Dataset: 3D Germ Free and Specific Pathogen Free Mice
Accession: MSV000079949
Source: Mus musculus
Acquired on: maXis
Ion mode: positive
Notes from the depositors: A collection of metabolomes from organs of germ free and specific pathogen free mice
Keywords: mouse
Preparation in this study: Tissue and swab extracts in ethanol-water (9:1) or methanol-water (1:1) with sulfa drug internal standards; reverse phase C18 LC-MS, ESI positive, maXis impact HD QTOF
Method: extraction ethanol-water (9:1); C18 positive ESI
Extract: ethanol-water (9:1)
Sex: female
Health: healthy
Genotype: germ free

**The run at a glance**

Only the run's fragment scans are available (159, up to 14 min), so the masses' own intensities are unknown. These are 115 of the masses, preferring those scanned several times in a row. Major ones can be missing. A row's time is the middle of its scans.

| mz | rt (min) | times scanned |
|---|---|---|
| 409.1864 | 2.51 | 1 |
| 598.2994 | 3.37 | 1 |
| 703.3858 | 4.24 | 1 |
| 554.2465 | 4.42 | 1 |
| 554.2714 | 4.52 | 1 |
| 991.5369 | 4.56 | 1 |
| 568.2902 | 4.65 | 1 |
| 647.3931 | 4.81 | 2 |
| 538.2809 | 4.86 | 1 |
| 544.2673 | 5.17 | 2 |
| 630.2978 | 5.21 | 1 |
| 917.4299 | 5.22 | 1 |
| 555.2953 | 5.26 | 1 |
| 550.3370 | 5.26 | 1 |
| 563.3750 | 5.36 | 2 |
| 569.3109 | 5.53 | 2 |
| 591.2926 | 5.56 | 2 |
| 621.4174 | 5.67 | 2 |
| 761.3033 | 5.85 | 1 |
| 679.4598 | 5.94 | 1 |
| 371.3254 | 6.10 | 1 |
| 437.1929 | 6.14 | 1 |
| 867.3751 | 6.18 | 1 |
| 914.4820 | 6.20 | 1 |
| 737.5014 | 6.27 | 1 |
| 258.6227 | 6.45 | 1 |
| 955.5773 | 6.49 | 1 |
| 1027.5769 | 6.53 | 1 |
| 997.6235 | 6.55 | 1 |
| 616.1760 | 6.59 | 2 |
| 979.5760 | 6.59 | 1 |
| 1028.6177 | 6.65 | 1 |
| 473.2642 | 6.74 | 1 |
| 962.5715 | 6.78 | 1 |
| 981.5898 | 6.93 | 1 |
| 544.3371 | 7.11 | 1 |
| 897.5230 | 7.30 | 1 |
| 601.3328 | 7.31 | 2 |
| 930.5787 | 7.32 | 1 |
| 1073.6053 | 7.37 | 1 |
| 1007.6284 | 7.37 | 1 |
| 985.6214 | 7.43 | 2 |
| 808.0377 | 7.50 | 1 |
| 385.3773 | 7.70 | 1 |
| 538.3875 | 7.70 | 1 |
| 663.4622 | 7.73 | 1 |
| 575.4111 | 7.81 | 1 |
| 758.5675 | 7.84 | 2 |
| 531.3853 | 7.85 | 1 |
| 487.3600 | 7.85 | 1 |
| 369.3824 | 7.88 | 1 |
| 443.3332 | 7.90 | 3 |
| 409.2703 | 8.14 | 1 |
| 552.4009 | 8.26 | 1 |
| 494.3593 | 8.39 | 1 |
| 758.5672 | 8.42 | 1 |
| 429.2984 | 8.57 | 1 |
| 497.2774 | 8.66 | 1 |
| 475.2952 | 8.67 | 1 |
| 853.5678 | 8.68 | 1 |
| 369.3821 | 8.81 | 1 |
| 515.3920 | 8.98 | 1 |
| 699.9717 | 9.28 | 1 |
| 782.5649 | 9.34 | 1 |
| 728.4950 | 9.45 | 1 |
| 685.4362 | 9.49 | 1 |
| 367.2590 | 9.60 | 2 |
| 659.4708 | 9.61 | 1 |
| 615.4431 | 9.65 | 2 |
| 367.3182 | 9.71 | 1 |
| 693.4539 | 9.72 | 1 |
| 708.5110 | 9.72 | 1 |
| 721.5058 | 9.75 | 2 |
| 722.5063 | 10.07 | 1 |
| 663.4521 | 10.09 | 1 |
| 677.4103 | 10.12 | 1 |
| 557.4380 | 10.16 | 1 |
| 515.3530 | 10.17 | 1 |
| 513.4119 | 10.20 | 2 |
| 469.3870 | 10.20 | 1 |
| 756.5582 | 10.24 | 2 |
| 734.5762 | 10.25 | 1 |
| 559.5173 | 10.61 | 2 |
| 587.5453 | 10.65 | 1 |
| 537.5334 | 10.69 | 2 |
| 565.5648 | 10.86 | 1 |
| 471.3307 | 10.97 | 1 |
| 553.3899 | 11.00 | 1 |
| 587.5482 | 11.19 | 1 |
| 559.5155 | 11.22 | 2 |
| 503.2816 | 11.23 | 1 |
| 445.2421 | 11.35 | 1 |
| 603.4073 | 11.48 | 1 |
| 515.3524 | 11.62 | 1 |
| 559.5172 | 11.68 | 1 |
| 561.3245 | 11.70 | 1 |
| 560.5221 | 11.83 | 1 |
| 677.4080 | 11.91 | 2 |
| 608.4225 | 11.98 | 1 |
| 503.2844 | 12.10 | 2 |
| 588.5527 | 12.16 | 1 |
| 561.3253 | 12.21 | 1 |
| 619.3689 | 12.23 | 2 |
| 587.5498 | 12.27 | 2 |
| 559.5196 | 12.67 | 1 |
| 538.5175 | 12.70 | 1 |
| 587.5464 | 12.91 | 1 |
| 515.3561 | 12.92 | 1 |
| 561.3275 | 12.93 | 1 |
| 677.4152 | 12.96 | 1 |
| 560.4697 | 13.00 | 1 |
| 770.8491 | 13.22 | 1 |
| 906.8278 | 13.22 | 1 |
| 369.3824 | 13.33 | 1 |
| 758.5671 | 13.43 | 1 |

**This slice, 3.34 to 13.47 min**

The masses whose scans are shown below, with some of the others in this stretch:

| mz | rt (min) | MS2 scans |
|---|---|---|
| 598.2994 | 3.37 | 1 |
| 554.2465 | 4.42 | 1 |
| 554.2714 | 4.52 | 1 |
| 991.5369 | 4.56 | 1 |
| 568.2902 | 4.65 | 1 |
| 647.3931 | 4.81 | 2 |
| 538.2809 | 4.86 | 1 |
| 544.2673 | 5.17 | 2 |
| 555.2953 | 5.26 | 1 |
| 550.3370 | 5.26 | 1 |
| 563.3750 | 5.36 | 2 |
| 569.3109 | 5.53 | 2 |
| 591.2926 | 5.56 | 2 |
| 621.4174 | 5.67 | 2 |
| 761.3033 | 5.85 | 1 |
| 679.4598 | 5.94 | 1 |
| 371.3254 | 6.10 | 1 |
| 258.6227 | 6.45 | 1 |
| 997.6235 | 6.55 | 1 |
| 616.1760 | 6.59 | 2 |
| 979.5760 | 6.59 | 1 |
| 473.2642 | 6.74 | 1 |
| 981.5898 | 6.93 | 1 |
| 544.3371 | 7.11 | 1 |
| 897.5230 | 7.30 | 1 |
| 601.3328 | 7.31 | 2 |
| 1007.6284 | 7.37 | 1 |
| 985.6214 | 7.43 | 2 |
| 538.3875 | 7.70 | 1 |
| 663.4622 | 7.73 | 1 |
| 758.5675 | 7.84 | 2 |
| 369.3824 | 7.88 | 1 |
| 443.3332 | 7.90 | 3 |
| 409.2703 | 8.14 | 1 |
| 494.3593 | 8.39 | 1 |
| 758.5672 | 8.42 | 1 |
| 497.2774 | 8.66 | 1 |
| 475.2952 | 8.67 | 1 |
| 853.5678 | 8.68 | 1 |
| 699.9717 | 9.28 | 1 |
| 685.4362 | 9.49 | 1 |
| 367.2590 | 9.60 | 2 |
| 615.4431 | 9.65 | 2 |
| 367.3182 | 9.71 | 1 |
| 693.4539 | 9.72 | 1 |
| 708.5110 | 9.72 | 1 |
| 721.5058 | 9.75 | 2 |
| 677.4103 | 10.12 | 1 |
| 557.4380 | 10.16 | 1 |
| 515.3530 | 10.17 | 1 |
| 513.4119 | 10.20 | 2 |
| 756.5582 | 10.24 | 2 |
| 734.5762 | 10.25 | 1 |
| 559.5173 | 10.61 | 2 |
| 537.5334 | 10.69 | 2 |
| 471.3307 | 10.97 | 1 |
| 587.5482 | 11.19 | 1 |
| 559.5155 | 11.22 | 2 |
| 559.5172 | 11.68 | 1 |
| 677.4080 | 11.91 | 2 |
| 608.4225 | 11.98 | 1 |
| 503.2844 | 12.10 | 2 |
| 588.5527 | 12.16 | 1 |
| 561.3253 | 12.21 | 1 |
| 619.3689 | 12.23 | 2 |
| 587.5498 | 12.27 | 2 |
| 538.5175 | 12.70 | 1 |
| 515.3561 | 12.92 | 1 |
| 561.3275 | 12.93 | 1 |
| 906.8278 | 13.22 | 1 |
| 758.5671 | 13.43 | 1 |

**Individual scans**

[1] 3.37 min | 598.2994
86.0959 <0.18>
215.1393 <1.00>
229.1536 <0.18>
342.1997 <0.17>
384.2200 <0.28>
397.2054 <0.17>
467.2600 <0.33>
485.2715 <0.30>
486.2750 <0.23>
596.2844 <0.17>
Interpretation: By mass alone: 86.0959 C5H12N+. No formula scored well. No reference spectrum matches.

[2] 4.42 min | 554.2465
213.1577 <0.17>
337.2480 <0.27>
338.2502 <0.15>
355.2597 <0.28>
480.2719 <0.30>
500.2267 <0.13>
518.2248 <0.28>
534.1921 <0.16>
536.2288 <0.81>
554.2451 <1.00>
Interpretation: Mass differences fit 2 H2O to 518.2248. No formula scored well. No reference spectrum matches.

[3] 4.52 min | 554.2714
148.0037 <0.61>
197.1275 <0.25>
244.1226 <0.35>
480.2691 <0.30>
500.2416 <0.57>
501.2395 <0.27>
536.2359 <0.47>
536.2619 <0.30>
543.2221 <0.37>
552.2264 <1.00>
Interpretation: Mass differences fit H2O to 536.2619, 3 H2O to 500.2416. No formula scored well. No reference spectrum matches.

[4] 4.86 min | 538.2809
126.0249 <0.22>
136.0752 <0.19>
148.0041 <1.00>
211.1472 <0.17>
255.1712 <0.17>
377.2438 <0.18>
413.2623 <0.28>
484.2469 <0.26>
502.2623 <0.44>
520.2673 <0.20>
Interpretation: Tentatively Taurocholic acid, CC(CCC(=O)NCCS(=O)(=O)O)C1CCC2C3C(O)CC4CC(O)CCC4(C)C3CC(O)C12C or a related isomer (C26H45NO7S, [M+Na]+). Likely class: Steroids and steroid derivatives.
Peaks: m/z 136.0752 C8H10NO+ | m/z 148.0041 C2H7NNaO3S+ | m/z 211.1472 C16H19+ | m/z 255.1712 C16H24NaO+ | m/z 520.2673 C26H43NNaO6S+ (loss of H2O)

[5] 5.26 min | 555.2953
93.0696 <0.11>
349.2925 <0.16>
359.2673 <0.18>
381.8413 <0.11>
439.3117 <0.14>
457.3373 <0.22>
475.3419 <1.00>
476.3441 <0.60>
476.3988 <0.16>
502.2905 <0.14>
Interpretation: C27H48NaO8S+; most likely C27H48O8S as [M+Na]+. No structure assigned.

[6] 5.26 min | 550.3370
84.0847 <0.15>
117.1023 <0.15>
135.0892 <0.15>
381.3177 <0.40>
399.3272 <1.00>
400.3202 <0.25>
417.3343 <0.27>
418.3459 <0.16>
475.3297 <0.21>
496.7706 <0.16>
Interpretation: Appears at about the same time as scan 5, and together they fit one molecule, C27H48O8S, as [M+Na]+ there and [M+NH4]+ here. That would make the ion C27H52NO8S+.
Peaks: m/z 381.3177 C24H45OS+ | m/z 399.3272 C24H47O2S+ | m/z 400.3202 C26H42NO2+

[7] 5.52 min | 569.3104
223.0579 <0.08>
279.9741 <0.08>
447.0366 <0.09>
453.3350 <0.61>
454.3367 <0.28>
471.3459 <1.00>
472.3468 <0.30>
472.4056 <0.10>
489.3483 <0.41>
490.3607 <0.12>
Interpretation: C28H50NaO8S+; most likely C28H50O8S as [M+Na]+. No structure assigned. Likely class: Steroids and steroid derivatives.
Peaks: m/z 453.3350 C25H50NaO3S+ | m/z 471.3459 C28H48NaO4+ (loss of H2O4S)

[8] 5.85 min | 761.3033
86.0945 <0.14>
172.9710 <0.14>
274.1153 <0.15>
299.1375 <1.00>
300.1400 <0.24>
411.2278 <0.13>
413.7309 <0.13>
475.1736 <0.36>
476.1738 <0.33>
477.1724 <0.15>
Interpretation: Best ion formula, uncertain: C39H45N4O12+.
Candidates for C39H44N4O12 [M+H]+, with the chance of each: Bilirubin glucuronide, C=CC1=C(C)C(=Cc2[nH]c(Cc3[nH]c(C=C4NC(=O)C(C)=C4C=C)c(C)c3CCC(=O)O)c(CCC(=O)OC3OC(C(=O)O)C(O)C(O)C3O)c2C)NC1=O: 0.21 | mono(glucosyluronic acid)bilirubin, C=CC1=C(C)C(=Cc2[nH]c(Cc3[nH]c(C=C4NC(=O)C(C)=C4C=C)c(C)c3CCC(=O)OC3OC(C(=O)O)C(O)C(O)C3O)c(CCC(=O)O)c2C)NC1=O: 0.10 | C=CC1=C(C)C(=Cc2[nH]c(Cc3[nH]c(C=C4NC(=O)C(C)=C4C=C)c(C)c3CCC(=O)O)c(CCC(=O)OC3C(O)OC(C(=O)O)C(O)C3O)c2C)NC1=O: 0.04 | C=CC1=C(C)C(=CC2=NC(Cc3[nH]c(C=C4NC(=O)C(C)=C4C=C)c(C)c3CCC(=O)OC3OC(C(=O)O)C(O)C(O)C3O)C(CCC(=O)O)=C2C)NC1=O: 0.04 | C=CC1=C(C)C(=Cc2[nH]c(Cc3[nH]c(C=C4NC(=O)C(C)=C4C=C)c(C)c3CCC(=O)OC3C(O)C(O)OC(C(=O)O)C3O)c(CCC(=O)O)c2C)NC1=O: 0.03 | something else: 0.58
Peaks: m/z 274.1153 C11H18N2O6+• | m/z 299.1375 C17H19N2O3+ | m/z 411.2278 C24H31N2O4+

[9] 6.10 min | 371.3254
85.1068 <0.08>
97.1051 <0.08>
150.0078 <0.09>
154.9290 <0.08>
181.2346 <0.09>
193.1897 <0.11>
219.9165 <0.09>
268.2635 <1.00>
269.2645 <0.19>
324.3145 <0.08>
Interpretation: Composition C21H43N2O3+; not identified further. A better scan would help confirm this.
Peaks: m/z 268.2635 C17H34NO+

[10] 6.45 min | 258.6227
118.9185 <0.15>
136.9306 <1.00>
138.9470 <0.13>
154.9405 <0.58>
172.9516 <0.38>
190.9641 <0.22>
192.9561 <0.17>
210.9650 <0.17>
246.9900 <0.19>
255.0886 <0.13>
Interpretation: Likely inorganic or metal-containing ion.

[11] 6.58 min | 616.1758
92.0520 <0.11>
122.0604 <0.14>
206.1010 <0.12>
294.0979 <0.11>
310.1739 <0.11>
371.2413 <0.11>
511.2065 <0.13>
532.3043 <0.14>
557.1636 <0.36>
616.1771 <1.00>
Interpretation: By mass alone: 122.0604 C7H8NO+. No formula scored well. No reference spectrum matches.

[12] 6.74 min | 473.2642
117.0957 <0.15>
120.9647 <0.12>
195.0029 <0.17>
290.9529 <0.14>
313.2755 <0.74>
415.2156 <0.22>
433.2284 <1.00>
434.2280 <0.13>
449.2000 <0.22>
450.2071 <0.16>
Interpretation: No formula scored well. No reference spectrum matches.

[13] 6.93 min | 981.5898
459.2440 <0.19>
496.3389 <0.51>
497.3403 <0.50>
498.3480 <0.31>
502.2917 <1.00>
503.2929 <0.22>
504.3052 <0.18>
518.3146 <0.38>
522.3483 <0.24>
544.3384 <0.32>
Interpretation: Tentatively the lipid LPE 18:1 (C23H46NO7P, [2M+Na]+). Another ion of the same compound would help confirm this.

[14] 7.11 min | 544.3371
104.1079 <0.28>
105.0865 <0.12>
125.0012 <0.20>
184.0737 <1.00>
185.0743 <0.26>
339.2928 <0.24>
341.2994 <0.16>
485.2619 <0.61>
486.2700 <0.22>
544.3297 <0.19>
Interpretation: Best ion formula, uncertain: C26H52NNaO7P+. Likely class: Glycerophospholipids.
Peaks: m/z 104.1079 C5H14NO+ | m/z 339.2928 C24H37N+• | m/z 485.2619 C23H43NaO7P+ (loss of C3H9N)

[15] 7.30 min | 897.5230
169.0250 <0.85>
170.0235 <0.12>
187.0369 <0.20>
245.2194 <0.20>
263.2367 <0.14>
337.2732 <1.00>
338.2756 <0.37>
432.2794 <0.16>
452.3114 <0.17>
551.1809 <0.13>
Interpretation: Best ion formula, uncertain: C44H83O14P2+. Another ion of the same compound would help confirm this.
Peaks: m/z 169.0250 C4H10O5P+ | m/z 187.0369 C4H12O6P+ | m/z 263.2367 C18H31O+ | m/z 337.2732 C21H37O3+ | m/z 452.3114 C26H44O6+•

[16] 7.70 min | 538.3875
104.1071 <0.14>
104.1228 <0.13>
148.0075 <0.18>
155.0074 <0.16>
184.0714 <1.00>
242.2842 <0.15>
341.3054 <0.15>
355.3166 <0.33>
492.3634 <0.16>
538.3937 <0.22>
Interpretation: Best ion formula, uncertain: C27H57NO7P+. A better scan would help confirm this.

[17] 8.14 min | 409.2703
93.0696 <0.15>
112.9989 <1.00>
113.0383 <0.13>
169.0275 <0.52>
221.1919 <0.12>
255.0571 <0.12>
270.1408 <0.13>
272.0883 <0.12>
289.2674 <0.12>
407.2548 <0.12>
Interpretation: By mass alone: 113.0383 C9H5+, 93.0696 C7H9+. No formula scored well. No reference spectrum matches.

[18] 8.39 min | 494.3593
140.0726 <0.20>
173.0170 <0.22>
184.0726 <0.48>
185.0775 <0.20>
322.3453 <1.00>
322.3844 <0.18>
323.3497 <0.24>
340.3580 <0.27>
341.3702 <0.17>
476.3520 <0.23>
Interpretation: Best ion formula, uncertain: C25H53NO6P+.

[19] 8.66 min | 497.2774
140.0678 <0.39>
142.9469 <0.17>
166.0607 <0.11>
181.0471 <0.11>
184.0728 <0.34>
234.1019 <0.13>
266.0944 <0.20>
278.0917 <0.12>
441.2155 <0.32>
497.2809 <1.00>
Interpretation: Mass differences fit C4H8 to 441.2155. No formula scored well. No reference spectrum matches.

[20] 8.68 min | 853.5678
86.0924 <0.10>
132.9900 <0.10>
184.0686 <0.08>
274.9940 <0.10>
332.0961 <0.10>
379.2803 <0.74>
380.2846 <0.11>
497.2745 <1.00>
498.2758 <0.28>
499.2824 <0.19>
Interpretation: Best ion formula, uncertain: C46H82N2O10P+. Another ion of the same compound would help confirm this.

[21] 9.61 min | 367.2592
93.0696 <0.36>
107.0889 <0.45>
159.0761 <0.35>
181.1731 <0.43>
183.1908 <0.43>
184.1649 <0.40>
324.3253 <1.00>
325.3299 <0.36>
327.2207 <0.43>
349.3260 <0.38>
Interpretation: By mass alone: 159.0761 C6H11N2O3+, 93.0696 C7H9+. No formula scored well. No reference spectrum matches.

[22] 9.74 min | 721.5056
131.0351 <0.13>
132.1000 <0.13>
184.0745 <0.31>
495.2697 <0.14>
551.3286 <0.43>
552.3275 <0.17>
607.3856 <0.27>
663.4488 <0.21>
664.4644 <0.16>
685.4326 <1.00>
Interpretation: Best ion formula, uncertain: C44H70N2O4P+. Another ion of the same compound would help confirm this.

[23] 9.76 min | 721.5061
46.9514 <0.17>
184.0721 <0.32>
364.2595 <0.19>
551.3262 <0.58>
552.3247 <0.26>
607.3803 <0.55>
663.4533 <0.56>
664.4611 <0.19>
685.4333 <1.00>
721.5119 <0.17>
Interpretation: Best ion formula, uncertain: C44H70N2O4P+. Another ion of the same compound would help confirm this.

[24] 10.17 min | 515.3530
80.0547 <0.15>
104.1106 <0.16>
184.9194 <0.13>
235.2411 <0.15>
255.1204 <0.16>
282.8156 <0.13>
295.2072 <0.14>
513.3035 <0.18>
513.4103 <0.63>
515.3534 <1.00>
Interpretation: No formula scored well. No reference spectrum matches.

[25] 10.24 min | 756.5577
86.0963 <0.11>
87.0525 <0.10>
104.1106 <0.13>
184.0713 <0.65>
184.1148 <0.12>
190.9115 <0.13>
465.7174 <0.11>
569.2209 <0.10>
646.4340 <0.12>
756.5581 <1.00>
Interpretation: Best ion formula, uncertain: C42H79NO8P+. A better scan would help confirm this.

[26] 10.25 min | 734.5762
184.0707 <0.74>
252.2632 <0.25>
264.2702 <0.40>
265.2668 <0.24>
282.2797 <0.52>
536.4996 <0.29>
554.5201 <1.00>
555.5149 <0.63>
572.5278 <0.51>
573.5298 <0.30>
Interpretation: No formula scored well. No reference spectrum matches.

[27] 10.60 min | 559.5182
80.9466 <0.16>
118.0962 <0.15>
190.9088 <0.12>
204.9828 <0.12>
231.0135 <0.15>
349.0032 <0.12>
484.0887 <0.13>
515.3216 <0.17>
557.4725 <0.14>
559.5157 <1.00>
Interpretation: Best ion formula, uncertain: C34H68N2NaO2+. Another ion of the same compound would help confirm this.

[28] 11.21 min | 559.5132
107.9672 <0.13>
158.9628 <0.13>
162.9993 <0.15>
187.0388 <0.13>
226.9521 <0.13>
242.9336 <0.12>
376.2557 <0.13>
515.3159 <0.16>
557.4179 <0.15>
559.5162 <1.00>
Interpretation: Best ion formula, uncertain: C34H68N2NaO2+. Another ion of the same compound would help confirm this. Some main peaks are unassigned, so the spectrum may be mixed.

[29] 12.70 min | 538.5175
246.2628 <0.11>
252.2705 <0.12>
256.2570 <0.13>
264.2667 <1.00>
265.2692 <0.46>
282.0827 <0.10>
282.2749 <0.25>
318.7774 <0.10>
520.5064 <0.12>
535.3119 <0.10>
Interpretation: Composition C34H68NO3+; not identified further.

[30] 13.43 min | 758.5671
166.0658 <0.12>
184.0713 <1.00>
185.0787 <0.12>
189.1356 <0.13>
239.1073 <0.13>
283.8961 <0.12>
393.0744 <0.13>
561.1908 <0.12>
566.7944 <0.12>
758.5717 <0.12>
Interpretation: Composition C42H81NO8P+; not identified further.

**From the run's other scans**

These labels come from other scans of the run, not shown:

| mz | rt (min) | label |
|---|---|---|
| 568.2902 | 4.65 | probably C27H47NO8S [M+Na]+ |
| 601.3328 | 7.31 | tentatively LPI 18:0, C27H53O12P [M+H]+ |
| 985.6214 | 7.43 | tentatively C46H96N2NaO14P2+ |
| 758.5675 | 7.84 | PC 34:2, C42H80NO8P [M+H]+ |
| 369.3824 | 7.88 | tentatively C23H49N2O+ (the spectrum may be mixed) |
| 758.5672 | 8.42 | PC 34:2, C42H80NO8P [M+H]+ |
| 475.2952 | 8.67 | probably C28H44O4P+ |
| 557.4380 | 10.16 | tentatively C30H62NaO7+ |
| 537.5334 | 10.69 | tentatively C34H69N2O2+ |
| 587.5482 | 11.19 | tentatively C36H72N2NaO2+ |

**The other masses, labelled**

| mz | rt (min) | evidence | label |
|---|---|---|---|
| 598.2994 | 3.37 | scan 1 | unassigned |
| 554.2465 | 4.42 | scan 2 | unassigned |
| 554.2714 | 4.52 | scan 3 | unassigned |
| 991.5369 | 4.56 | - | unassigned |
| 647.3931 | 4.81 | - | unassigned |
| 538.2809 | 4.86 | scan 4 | tentatively Taurocholic acid or an isomer, C26H45NO7S [M+Na]+ |
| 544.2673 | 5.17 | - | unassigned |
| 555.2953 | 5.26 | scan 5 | probably C27H48O8S [M+Na]+ |
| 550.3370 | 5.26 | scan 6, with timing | probably [M+NH4]+ of the molecule that gives 555.2953 (C27H48O8S) |
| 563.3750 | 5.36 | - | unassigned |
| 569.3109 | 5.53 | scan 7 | probably C28H50O8S [M+Na]+ |
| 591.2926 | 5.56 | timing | probably [M+2Na-H]+ of the molecule that gives 569.3109 (C28H50O8S) |
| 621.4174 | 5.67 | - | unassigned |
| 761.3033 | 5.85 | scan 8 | tentatively C39H45N4O12+ |
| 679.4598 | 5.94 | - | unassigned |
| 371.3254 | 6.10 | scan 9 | probably C21H43N2O3+ |
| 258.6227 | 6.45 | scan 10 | probably an inorganic or metal-containing ion |
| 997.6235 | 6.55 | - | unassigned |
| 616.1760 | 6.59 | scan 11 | unassigned |
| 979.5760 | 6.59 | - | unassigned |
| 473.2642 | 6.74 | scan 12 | unassigned |
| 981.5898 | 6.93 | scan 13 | tentatively LPE 18:1, C23H46NO7P [2M+Na]+ |
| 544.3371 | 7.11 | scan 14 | tentatively C26H52NNaO7P+ |
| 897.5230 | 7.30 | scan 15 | tentatively C44H83O14P2+ |
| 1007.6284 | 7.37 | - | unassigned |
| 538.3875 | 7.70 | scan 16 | tentatively C27H57NO7P+ |
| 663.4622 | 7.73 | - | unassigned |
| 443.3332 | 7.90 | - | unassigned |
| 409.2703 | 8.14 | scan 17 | unassigned |
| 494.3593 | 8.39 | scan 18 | tentatively C25H53NO6P+ |
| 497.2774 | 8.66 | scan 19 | unassigned |
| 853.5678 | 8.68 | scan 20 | tentatively C46H82N2O10P+ |
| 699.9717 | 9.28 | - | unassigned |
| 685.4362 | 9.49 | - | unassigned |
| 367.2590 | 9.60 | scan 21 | unassigned |
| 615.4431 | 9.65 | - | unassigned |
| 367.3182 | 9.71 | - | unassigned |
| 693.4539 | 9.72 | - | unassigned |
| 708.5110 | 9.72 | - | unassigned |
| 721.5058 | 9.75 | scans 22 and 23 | tentatively C44H70N2O4P+ |
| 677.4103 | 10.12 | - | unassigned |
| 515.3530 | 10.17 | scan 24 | unassigned |
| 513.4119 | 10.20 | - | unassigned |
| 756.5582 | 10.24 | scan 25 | tentatively C42H79NO8P+ |
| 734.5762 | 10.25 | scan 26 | unassigned |
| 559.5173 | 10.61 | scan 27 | tentatively C34H68N2NaO2+ |
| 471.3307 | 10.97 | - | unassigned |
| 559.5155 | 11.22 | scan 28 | tentatively C34H68N2NaO2+ (the spectrum may be mixed) |
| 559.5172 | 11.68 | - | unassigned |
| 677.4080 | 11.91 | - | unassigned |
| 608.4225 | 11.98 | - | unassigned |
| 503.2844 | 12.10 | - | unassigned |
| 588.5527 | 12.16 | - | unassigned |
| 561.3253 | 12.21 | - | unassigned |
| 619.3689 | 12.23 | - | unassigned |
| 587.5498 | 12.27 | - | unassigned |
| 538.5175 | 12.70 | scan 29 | probably C34H68NO3+ |
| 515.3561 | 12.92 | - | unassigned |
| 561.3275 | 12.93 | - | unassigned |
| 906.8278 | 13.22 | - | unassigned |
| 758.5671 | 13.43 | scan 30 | probably C42H81NO8P+ |

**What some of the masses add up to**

- At 5.26 min, 2 masses probably come from one molecule, C27H48O8S: 555.2953 [M+Na]+ and 550.3370 [M+NH4]+.
- At 5.53 min, 2 masses probably come from one molecule, C28H50O8S: 569.3109 [M+Na]+ and 591.2926 [M+2Na-H]+.